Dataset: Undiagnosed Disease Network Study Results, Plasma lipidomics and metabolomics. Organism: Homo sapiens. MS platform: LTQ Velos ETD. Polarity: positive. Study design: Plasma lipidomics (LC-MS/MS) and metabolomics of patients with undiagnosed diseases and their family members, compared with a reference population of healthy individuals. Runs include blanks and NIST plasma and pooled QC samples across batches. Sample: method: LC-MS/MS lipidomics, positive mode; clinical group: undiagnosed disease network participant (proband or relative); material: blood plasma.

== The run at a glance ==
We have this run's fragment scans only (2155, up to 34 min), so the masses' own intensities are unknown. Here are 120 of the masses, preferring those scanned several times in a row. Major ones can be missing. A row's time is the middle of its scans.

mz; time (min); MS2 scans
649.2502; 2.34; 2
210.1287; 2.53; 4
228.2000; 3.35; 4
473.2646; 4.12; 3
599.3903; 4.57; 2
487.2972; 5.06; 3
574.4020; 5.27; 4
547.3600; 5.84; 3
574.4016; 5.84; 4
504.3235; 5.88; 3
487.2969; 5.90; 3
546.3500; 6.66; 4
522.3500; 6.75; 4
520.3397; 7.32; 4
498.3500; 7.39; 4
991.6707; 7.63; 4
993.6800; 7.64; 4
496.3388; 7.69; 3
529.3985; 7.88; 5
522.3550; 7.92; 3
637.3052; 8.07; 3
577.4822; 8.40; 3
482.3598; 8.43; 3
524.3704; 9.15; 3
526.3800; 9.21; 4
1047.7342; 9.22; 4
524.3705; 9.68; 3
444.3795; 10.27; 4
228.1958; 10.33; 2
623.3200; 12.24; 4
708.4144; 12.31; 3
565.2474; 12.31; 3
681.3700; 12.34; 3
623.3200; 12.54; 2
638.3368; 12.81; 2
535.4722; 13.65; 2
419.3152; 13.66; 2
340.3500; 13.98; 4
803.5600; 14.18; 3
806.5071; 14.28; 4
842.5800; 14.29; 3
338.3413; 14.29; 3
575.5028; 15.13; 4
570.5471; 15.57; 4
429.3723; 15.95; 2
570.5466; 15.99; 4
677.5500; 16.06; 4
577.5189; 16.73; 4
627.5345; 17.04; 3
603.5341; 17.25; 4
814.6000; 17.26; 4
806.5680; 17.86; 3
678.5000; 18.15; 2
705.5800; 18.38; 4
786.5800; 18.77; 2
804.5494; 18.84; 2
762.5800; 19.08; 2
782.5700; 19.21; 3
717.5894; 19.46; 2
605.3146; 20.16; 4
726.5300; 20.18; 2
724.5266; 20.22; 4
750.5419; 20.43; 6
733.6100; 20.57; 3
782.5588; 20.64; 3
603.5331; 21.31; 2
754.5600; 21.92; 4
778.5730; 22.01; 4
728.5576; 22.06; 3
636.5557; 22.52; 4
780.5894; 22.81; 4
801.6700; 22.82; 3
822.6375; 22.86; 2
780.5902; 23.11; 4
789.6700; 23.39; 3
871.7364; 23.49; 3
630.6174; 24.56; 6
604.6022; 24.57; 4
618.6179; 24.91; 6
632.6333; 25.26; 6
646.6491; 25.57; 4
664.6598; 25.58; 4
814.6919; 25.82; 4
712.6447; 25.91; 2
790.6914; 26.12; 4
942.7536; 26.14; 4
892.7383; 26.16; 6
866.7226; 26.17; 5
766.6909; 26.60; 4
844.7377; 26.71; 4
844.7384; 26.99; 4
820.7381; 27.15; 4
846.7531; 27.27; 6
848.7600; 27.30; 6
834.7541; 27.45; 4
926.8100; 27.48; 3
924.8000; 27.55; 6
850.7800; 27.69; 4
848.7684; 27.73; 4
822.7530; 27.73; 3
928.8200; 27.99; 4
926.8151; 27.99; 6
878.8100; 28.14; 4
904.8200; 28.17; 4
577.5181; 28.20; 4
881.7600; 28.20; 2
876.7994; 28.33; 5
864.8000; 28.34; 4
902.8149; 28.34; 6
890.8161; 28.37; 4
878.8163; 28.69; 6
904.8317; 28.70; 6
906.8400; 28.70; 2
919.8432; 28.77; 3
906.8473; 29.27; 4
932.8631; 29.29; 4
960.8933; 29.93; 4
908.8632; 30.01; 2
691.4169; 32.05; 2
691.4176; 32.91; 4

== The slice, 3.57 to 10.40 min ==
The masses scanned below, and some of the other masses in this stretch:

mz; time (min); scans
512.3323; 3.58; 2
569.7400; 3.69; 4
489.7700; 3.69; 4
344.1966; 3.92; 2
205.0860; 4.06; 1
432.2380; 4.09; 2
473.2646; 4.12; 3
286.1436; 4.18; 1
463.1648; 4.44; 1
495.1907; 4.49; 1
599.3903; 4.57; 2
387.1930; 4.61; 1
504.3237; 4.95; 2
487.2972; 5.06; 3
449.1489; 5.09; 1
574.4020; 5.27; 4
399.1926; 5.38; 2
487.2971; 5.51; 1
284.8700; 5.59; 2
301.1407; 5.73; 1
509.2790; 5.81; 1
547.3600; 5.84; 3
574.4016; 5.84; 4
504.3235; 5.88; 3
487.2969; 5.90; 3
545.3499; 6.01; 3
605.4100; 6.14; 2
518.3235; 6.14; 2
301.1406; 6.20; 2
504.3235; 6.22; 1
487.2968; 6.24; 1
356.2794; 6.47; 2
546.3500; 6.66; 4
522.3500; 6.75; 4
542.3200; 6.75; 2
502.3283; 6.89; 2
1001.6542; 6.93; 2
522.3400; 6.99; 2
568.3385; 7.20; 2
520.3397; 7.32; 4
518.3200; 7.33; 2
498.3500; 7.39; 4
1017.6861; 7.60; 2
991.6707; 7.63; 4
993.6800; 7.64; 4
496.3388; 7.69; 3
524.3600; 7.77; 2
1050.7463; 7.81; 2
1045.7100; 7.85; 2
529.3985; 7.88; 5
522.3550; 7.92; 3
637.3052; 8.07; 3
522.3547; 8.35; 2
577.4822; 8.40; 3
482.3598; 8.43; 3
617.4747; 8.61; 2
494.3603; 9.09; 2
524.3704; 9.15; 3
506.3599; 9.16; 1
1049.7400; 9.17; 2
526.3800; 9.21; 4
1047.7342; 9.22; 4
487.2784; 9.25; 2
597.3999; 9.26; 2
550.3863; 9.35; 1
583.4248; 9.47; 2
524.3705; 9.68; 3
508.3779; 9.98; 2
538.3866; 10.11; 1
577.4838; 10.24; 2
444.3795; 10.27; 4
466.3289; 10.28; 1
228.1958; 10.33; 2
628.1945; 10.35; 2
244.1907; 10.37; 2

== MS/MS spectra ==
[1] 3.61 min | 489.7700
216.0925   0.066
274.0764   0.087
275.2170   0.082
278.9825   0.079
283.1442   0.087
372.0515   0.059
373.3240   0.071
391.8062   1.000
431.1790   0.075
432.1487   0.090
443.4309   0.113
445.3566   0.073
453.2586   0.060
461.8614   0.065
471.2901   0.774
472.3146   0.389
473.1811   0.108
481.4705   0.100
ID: Reads as inorganic or metal-containing ion. A better scan would help confirm this.

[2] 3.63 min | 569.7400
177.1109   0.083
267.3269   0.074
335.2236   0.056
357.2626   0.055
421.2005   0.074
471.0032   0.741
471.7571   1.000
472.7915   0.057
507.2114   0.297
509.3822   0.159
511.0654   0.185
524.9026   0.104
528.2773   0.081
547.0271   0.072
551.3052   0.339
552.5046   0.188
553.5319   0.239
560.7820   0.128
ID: Reads as inorganic or metal-containing ion. A better scan would help confirm this.

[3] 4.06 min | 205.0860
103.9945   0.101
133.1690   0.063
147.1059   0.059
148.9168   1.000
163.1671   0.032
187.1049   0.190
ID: Tentative composition C12H13O3+. A better scan would help confirm this. Some main peaks are unassigned, so the spectrum may be mixed.

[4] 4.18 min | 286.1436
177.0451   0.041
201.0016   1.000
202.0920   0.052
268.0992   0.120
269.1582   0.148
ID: The ion is C17H20NO3+. A better scan would help confirm this. Some main peaks are unassigned, so the spectrum may be mixed.

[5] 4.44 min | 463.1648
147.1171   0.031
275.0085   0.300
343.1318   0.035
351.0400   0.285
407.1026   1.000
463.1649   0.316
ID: Neutral losses: C4H8 to 407.1026. Ranked ion formulas (unconfirmed): C20H33O8P2+ 0.11.

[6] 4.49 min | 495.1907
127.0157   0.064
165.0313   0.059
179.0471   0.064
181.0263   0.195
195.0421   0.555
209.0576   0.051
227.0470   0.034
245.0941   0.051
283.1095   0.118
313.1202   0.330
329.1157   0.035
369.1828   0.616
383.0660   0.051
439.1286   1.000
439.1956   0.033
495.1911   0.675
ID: Neutral losses: C4H8 to 439.1286. Ranked ion formulas (unconfirmed): C21H37O9P2+ 0.75. If right, neutral C21H36O9P2, [M+H]+. Under C21H37O9P2+: fragments: 439.1286 C17H29O9P2+, 383.0660 C13H21O9P2+, 369.1828 C19H30O5P+, 313.1202 C15H22O5P+, 283.1095 C14H20O4P+, 245.0941 C11H18O4P+, 209.0576 C7H14O5P+, 195.0421 C6H12O5P+, 181.0263 C5H10O5P+, 179.0471 C6H12O4P+, 165.0313 C5H10O4P+, 127.0157 C2H8O4P+.

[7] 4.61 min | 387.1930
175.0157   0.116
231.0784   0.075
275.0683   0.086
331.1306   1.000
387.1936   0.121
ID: Neutral losses: C4H8 to 331.1306. Ranked ion formulas (unconfirmed): C19H32O6P+ 0.43.

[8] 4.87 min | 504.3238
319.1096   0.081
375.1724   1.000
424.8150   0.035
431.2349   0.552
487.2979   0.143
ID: Tentative composition C29H47NO4P+.
Ranked candidates for C29H43O4P [M+NH4]+:
  47% CC(C)(C)c1cc2c(c(C(C)(C)C)c1)OP(=O)(O)Oc1c(cc(C(C)(C)C)cc1C(C)(C)C)C2
  53% something else
Annotated peaks:
  487.2979: C29H44O4P+ (NH3 lost)
  431.2349: C25H36O4P+ (C4H11N lost)
  375.1724: C21H28O4P+
  319.1096: C17H20O4P+

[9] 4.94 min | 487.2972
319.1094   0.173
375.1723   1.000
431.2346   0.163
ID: Tentatively CC(C)(C)c1cc2c(c(C(C)(C)C)c1)OP(=O)(O)Oc1c(cc(C(C)(C)C)cc1C(C)(C)C)C2 (C29H43O4P, [M+H]+). Class: Organic phosphoric acids and derivatives.
Ranked candidates for C29H43O4P [M+H]+:
  52% CC(C)(C)c1cc2c(c(C(C)(C)C)c1)OP(=O)(O)Oc1c(cc(C(C)(C)C)cc1C(C)(C)C)C2
  48% something else
Annotated peaks:
  431.2346: C25H36O4P+ (C4H8 lost)
  375.1723: C21H28O4P+
  319.1094: C17H20O4P+

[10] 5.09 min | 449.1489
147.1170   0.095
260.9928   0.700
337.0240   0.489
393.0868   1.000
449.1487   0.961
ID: Neutral losses: C4H8 to 393.0868. Small ions: 147.1170 C11H15+. Ranked ion formulas (unconfirmed): C19H31O8P2+ 0.16.

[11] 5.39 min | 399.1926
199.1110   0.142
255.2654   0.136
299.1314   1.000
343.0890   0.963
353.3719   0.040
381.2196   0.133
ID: Tentative composition C22H27N2O5+. A better scan would help confirm this. Some main peaks are unassigned, so the spectrum may be mixed.

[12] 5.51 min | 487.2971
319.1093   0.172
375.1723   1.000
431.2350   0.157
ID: Tentatively CC(C)(C)c1cc2c(c(C(C)(C)C)c1)OP(=O)(O)Oc1c(cc(C(C)(C)C)cc1C(C)(C)C)C2 (C29H43O4P, [M+H]+). Class: Organic phosphoric acids and derivatives.
Ranked candidates for C29H43O4P [M+H]+:
  53% CC(C)(C)c1cc2c(c(C(C)(C)C)c1)OP(=O)(O)Oc1c(cc(C(C)(C)C)cc1C(C)(C)C)C2
  4% CC(C)(C)c1ccc2c(C(C)(C)C)c1Cc1c(C(C)(C)C)ccc(c1C(C)(C)C)OP(=O)(O)O2
  4% COP1(=O)Oc2c(cc(C(C)(C)C)cc2C(C)(C)C)-c2cc(C(C)(C)C)cc(C(C)(C)C)c2O1
  4% CC(C)(C)c1cc2c(c(C(C)(C)C)c1)Cc1c(cc(C(C)(C)C)cc1C(C)(C)C)OP(=O)(O)O2
  35% something else
Annotated peaks:
  431.2350: C25H36O4P+ (C4H8 lost)
  375.1723: C21H28O4P+
  319.1093: C17H20O4P+

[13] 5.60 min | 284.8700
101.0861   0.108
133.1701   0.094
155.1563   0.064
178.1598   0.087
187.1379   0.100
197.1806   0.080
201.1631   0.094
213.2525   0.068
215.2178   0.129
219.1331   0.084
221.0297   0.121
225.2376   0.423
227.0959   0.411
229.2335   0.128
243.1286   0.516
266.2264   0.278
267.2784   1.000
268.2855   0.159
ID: Reads as inorganic or metal-containing ion. A better scan would help confirm this.

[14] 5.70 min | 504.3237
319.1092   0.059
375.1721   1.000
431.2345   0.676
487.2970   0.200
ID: Tentative composition C29H47NO4P+.
Ranked candidates for C29H43O4P [M+NH4]+:
  47% CC(C)(C)c1cc2c(c(C(C)(C)C)c1)OP(=O)(O)Oc1c(cc(C(C)(C)C)cc1C(C)(C)C)C2
  53% something else
Annotated peaks:
  487.2970: C29H44O4P+ (NH3 lost)
  431.2345: C25H36O4P+ (C4H11N lost)
  375.1721: C21H28O4P+
  319.1092: C17H20O4P+

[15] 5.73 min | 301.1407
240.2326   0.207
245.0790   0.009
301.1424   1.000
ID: The ion is C16H22NaO4+. This ion alone may not settle the call.

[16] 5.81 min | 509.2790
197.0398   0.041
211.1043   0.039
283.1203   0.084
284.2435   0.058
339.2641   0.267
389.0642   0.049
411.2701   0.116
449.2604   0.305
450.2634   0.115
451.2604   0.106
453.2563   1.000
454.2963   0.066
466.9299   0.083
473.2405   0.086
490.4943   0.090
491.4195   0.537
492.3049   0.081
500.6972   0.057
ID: C29H43NaO4P+; most likely C29H43O4P as [M+Na]+. No structure assigned. This ion alone may not settle the call.
Annotated peaks:
  453.2563: C28H38O3P+

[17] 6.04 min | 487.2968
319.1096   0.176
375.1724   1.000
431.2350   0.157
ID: This mass peaks at the same time as that of scan 16, and the two masses fit one molecule, C29H43O4P, as [M+Na]+ there and [M+H]+ here. Tentatively CC(C)(C)c1cc2c(c(C(C)(C)C)c1)OP(=O)(O)Oc1c(cc(C(C)(C)C)cc1C(C)(C)C)C2 (C29H43O4P, [M+H]+).
Ranked candidates for C29H43O4P [M+H]+:
  54% CC(C)(C)c1cc2c(c(C(C)(C)C)c1)OP(=O)(O)Oc1c(cc(C(C)(C)C)cc1C(C)(C)C)C2
  4% CC(C)(C)c1ccc2c(C(C)(C)C)c1Cc1c(C(C)(C)C)ccc(c1C(C)(C)C)OP(=O)(O)O2
  4% COP1(=O)Oc2c(cc(C(C)(C)C)cc2C(C)(C)C)-c2cc(C(C)(C)C)cc(C(C)(C)C)c2O1
  4% CC(C)(C)c1cc2c(c(C(C)(C)C)c1)Cc1c(cc(C(C)(C)C)cc1C(C)(C)C)OP(=O)(O)O2
  34% something else
Annotated peaks:
  431.2350: C25H36O4P+ (C4H8 lost)
  375.1724: C21H28O4P+
  319.1096: C17H20O4P+

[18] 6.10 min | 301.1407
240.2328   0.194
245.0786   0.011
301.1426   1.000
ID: The ion is C16H22NaO4+. This ion alone may not settle the call.

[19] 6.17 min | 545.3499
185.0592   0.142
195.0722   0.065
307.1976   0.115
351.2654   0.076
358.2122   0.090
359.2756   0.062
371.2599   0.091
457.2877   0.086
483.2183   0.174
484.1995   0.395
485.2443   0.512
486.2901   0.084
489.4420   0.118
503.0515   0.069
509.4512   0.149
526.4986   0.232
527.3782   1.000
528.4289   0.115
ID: Tentative composition C31H50N2O4P+. This ion alone may not settle the call. Some main peaks are unassigned, so the spectrum may be mixed.

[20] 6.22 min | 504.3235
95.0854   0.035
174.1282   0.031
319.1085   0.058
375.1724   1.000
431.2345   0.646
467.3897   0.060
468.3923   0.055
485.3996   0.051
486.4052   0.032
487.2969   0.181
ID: Tentative composition C29H47NO4P+.
Ranked candidates for C29H43O4P [M+NH4]+:
  47% CC(C)(C)c1cc2c(c(C(C)(C)C)c1)OP(=O)(O)Oc1c(cc(C(C)(C)C)cc1C(C)(C)C)C2
  53% something else
Annotated peaks:
  487.2969: C29H44O4P+ (NH3 lost)
  431.2345: C25H36O4P+ (C4H11N lost)
  375.1724: C21H28O4P+
  319.1085: C17H20O4P+

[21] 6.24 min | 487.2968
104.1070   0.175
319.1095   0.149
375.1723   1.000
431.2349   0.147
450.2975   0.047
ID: Tentatively CC(C)(C)c1cc2c(c(C(C)(C)C)c1)OP(=O)(O)Oc1c(cc(C(C)(C)C)cc1C(C)(C)C)C2 (C29H43O4P, [M+H]+).
Ranked candidates for C29H43O4P [M+H]+:
  51% CC(C)(C)c1cc2c(c(C(C)(C)C)c1)OP(=O)(O)Oc1c(cc(C(C)(C)C)cc1C(C)(C)C)C2
  4% CC(C)(C)c1ccc2c(C(C)(C)C)c1Cc1c(C(C)(C)C)ccc(c1C(C)(C)C)OP(=O)(O)O2
  4% COP1(=O)Oc2c(cc(C(C)(C)C)cc2C(C)(C)C)-c2cc(C(C)(C)C)cc(C(C)(C)C)c2O1
  4% CC(C)(C)c1cc2c(c(C(C)(C)C)c1)Cc1c(cc(C(C)(C)C)cc1C(C)(C)C)OP(=O)(O)O2
  37% something else
Annotated peaks:
  431.2349: C25H36O4P+ (C4H8 lost)
  375.1723: C21H28O4P+
  319.1095: C17H20O4P+

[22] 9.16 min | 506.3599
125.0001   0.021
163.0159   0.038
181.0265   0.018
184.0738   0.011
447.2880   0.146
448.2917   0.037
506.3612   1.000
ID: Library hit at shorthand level: LPC O-18:2 | C26H52NO6P | [M+H]+. Double-bond position and branching are not determined.
Annotated peaks:
  506.3612: precursor
  447.2880: C23H44O6P+ (C3H9N lost)
  184.0738: C5H15NO4P+
  181.0265: C5H10O5P+
  163.0159: C5H8O4P+
  125.0001: C2H6O4P+

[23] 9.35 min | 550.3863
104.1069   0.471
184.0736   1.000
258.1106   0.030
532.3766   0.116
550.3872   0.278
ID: Level 3: LPC 20:1 | C28H56NO7P | [M+H]+. The chain is known only by its carbons and double bonds.
Annotated peaks:
  550.3872: precursor
  532.3766: C28H55NO6P+ (H2O lost)
  184.0736: C5H15NO4P+
  104.1069: C5H14NO+

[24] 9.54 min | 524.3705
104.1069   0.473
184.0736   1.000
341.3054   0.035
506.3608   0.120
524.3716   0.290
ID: LPC 18:0, C26H54NO7P, [M+H]+; lysophosphatidylcholine by its class-specific fragments. The spectrum gives chain length, not branching or attachment site.
Annotated peaks:
  524.3716: precursor
  506.3608: C26H53NO6P+ (H2O lost)
  184.0736: C5H15NO4P+
  104.1069: C5H14NO+

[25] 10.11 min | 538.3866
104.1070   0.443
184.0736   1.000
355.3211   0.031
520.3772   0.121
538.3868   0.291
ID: Level 3: LPC 19:0 | C27H56NO7P | [M+H]+.
Annotated peaks:
  538.3868: precursor
  520.3772: C27H55NO6P+ (H2O lost)
  184.0736: C5H15NO4P+
  104.1070: C5H14NO+

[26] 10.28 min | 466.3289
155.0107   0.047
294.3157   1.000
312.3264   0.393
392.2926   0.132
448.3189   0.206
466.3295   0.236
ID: C23H49NO6P+; most likely C23H48NO6P as [M+H]+. No structure assigned.
Annotated peaks:
  466.3295: precursor
  448.3189: C23H47NO5P+ (H2O lost)
  392.2926: C20H43NO4P+ (C3H6O2 lost)
  312.3264: C20H42NO+
  294.3157: C20H40N+
  155.0107: C3H8O5P+

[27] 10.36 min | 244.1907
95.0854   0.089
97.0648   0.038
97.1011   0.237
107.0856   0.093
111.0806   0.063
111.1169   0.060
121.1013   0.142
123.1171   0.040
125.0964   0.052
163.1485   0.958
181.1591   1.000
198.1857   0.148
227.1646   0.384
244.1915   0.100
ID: The ion is C13H26NO3+.
Annotated peaks:
  244.1915: precursor
  227.1646: C13H23O3+ (NH3 lost)
  198.1857: C12H24NO+ (CH2O2 lost)
  181.1591: C12H21O+ (CH5NO2 lost)
  163.1485: C12H19+
  125.0964: C8H13O+
  121.1013: C9H13+
  111.1169: C8H15+
  111.0806: C7H11O+
  107.0856: C8H11+
  97.1011: C7H13+
  95.0854: C7H11+

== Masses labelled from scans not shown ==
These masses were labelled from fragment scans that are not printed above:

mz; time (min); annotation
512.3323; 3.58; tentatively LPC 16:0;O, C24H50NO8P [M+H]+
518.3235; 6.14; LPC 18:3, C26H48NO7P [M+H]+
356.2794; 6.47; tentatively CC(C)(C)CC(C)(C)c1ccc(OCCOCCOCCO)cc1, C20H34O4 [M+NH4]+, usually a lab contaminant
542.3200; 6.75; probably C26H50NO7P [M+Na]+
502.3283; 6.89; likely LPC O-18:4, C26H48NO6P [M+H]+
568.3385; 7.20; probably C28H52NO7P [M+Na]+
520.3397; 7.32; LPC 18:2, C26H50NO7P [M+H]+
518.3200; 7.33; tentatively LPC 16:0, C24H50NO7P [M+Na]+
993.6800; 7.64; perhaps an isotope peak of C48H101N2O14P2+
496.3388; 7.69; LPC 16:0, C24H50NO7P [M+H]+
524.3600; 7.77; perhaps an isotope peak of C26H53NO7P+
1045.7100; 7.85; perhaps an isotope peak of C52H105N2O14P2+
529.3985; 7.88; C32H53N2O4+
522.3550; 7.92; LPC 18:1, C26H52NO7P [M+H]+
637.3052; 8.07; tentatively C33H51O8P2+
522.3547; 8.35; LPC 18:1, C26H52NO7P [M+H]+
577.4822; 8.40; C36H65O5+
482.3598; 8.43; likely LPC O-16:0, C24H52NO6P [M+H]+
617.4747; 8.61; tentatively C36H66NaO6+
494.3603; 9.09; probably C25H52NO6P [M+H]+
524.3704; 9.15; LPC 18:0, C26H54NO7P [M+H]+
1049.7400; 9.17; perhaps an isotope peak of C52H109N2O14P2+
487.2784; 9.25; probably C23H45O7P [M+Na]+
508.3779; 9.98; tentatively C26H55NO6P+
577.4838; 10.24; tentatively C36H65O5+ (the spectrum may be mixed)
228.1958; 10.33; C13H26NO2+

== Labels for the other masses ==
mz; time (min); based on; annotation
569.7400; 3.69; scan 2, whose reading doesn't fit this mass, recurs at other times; unknown (perhaps background, or a peak's tail)
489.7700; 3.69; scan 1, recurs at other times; probably an inorganic or metal-containing ion (perhaps background, or a peak's tail)
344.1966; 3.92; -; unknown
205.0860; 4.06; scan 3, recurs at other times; tentatively C12H13O3+ (the spectrum may be mixed) (perhaps background, or a peak's tail)
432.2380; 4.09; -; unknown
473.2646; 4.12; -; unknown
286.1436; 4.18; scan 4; probably C17H20NO3+ (the spectrum may be mixed)
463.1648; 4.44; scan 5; unknown
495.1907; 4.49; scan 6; unknown
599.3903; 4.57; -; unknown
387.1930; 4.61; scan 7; unknown
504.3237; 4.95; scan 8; tentatively C29H47NO4P+
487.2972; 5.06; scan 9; tentatively CC(C)(C)c1cc2c(c(C(C)(C)C)c1)OP(=O)(O)Oc1c(cc(C(C)(C)C)cc1C(C)(C)C)C2, C29H43O4P [M+H]+, usually a lab contaminant
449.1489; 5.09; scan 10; unknown
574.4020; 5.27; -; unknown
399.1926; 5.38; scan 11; tentatively C22H27N2O5+ (the spectrum may be mixed)
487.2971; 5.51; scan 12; tentatively CC(C)(C)c1cc2c(c(C(C)(C)C)c1)OP(=O)(O)Oc1c(cc(C(C)(C)C)cc1C(C)(C)C)C2, C29H43O4P [M+H]+, usually a lab contaminant
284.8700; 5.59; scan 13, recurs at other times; probably an inorganic or metal-containing ion (perhaps background, or a peak's tail)
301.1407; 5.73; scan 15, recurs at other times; probably C16H22NaO4+ (perhaps background, or a peak's tail)
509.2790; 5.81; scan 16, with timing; probably [M+Na]+ of the molecule that gives 487.2969 (C29H43O4P), usually a lab contaminant
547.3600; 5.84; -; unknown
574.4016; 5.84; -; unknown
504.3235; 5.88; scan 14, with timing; probably [M+NH4]+ of the molecule that gives 487.2969 (C29H43O4P), usually a lab contaminant
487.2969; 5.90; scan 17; tentatively CC(C)(C)c1cc2c(c(C(C)(C)C)c1)OP(=O)(O)Oc1c(cc(C(C)(C)C)cc1C(C)(C)C)C2, C29H43O4P [M+H]+, usually a lab contaminant
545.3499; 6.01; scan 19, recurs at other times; tentatively C31H50N2O4P+ (the spectrum may be mixed) (perhaps background, or a peak's tail)
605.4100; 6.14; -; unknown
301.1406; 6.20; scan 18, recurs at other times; probably C16H22NaO4+ (perhaps background, or a peak's tail)
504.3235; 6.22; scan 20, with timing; probably [M+NH4]+ of the molecule that gives 487.2968 (C29H43O4P), usually a lab contaminant
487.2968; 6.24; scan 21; tentatively CC(C)(C)c1cc2c(c(C(C)(C)C)c1)OP(=O)(O)Oc1c(cc(C(C)(C)C)cc1C(C)(C)C)C2, C29H43O4P [M+H]+, usually a lab contaminant
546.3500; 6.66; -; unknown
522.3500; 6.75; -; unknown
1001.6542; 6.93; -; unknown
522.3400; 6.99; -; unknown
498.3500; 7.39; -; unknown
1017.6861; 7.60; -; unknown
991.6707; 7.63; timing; probably [2M+H]+ of the molecule that gives 496.3388 (LPC 16:0)
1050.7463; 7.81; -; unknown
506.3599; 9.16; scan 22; putatively LPC O-18:2, C26H52NO6P [M+H]+
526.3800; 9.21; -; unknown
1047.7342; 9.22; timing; probably [2M+H]+ of the molecule that gives 524.3704 (LPC 18:0)
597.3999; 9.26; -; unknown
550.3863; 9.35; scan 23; LPC 20:1, C28H56NO7P [M+H]+
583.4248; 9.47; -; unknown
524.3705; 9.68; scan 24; LPC 18:0, C26H54NO7P [M+H]+
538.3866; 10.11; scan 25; LPC 19:0, C27H56NO7P [M+H]+
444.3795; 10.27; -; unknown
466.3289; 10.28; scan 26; probably C23H48NO6P [M+H]+
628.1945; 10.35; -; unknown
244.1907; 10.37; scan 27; C13H26NO3+

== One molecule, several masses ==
- At 5.90 min, 3 masses probably come from one molecule, tentatively CC(C)(C)c1cc2c(c(C(C)(C)C)c1)OP(=O)(O)Oc1c(cc(C(C)(C)C)cc1C(C)(C)C)C2 (C29H43O4P), usually a lab contaminant: 487.2969 [M+H]+, 509.2790 [M+Na]+ and 504.3235 [M+NH4]+.
- At 6.24 min, 2 masses probably come from one molecule, tentatively CC(C)(C)c1cc2c(c(C(C)(C)C)c1)OP(=O)(O)Oc1c(cc(C(C)(C)C)cc1C(C)(C)C)C2 (C29H43O4P), usually a lab contaminant: 487.2968 [M+H]+ and 504.3235 [M+NH4]+.
- At 7.69 min, 2 masses probably come from one molecule, LPC 16:0 (C24H50NO7P): 496.3388 [M+H]+ and 991.6707 [2M+H]+.
- At 9.15 min, 2 masses probably come from one molecule, LPC 18:0 (C26H54NO7P): 524.3704 [M+H]+ and 1047.7342 [2M+H]+.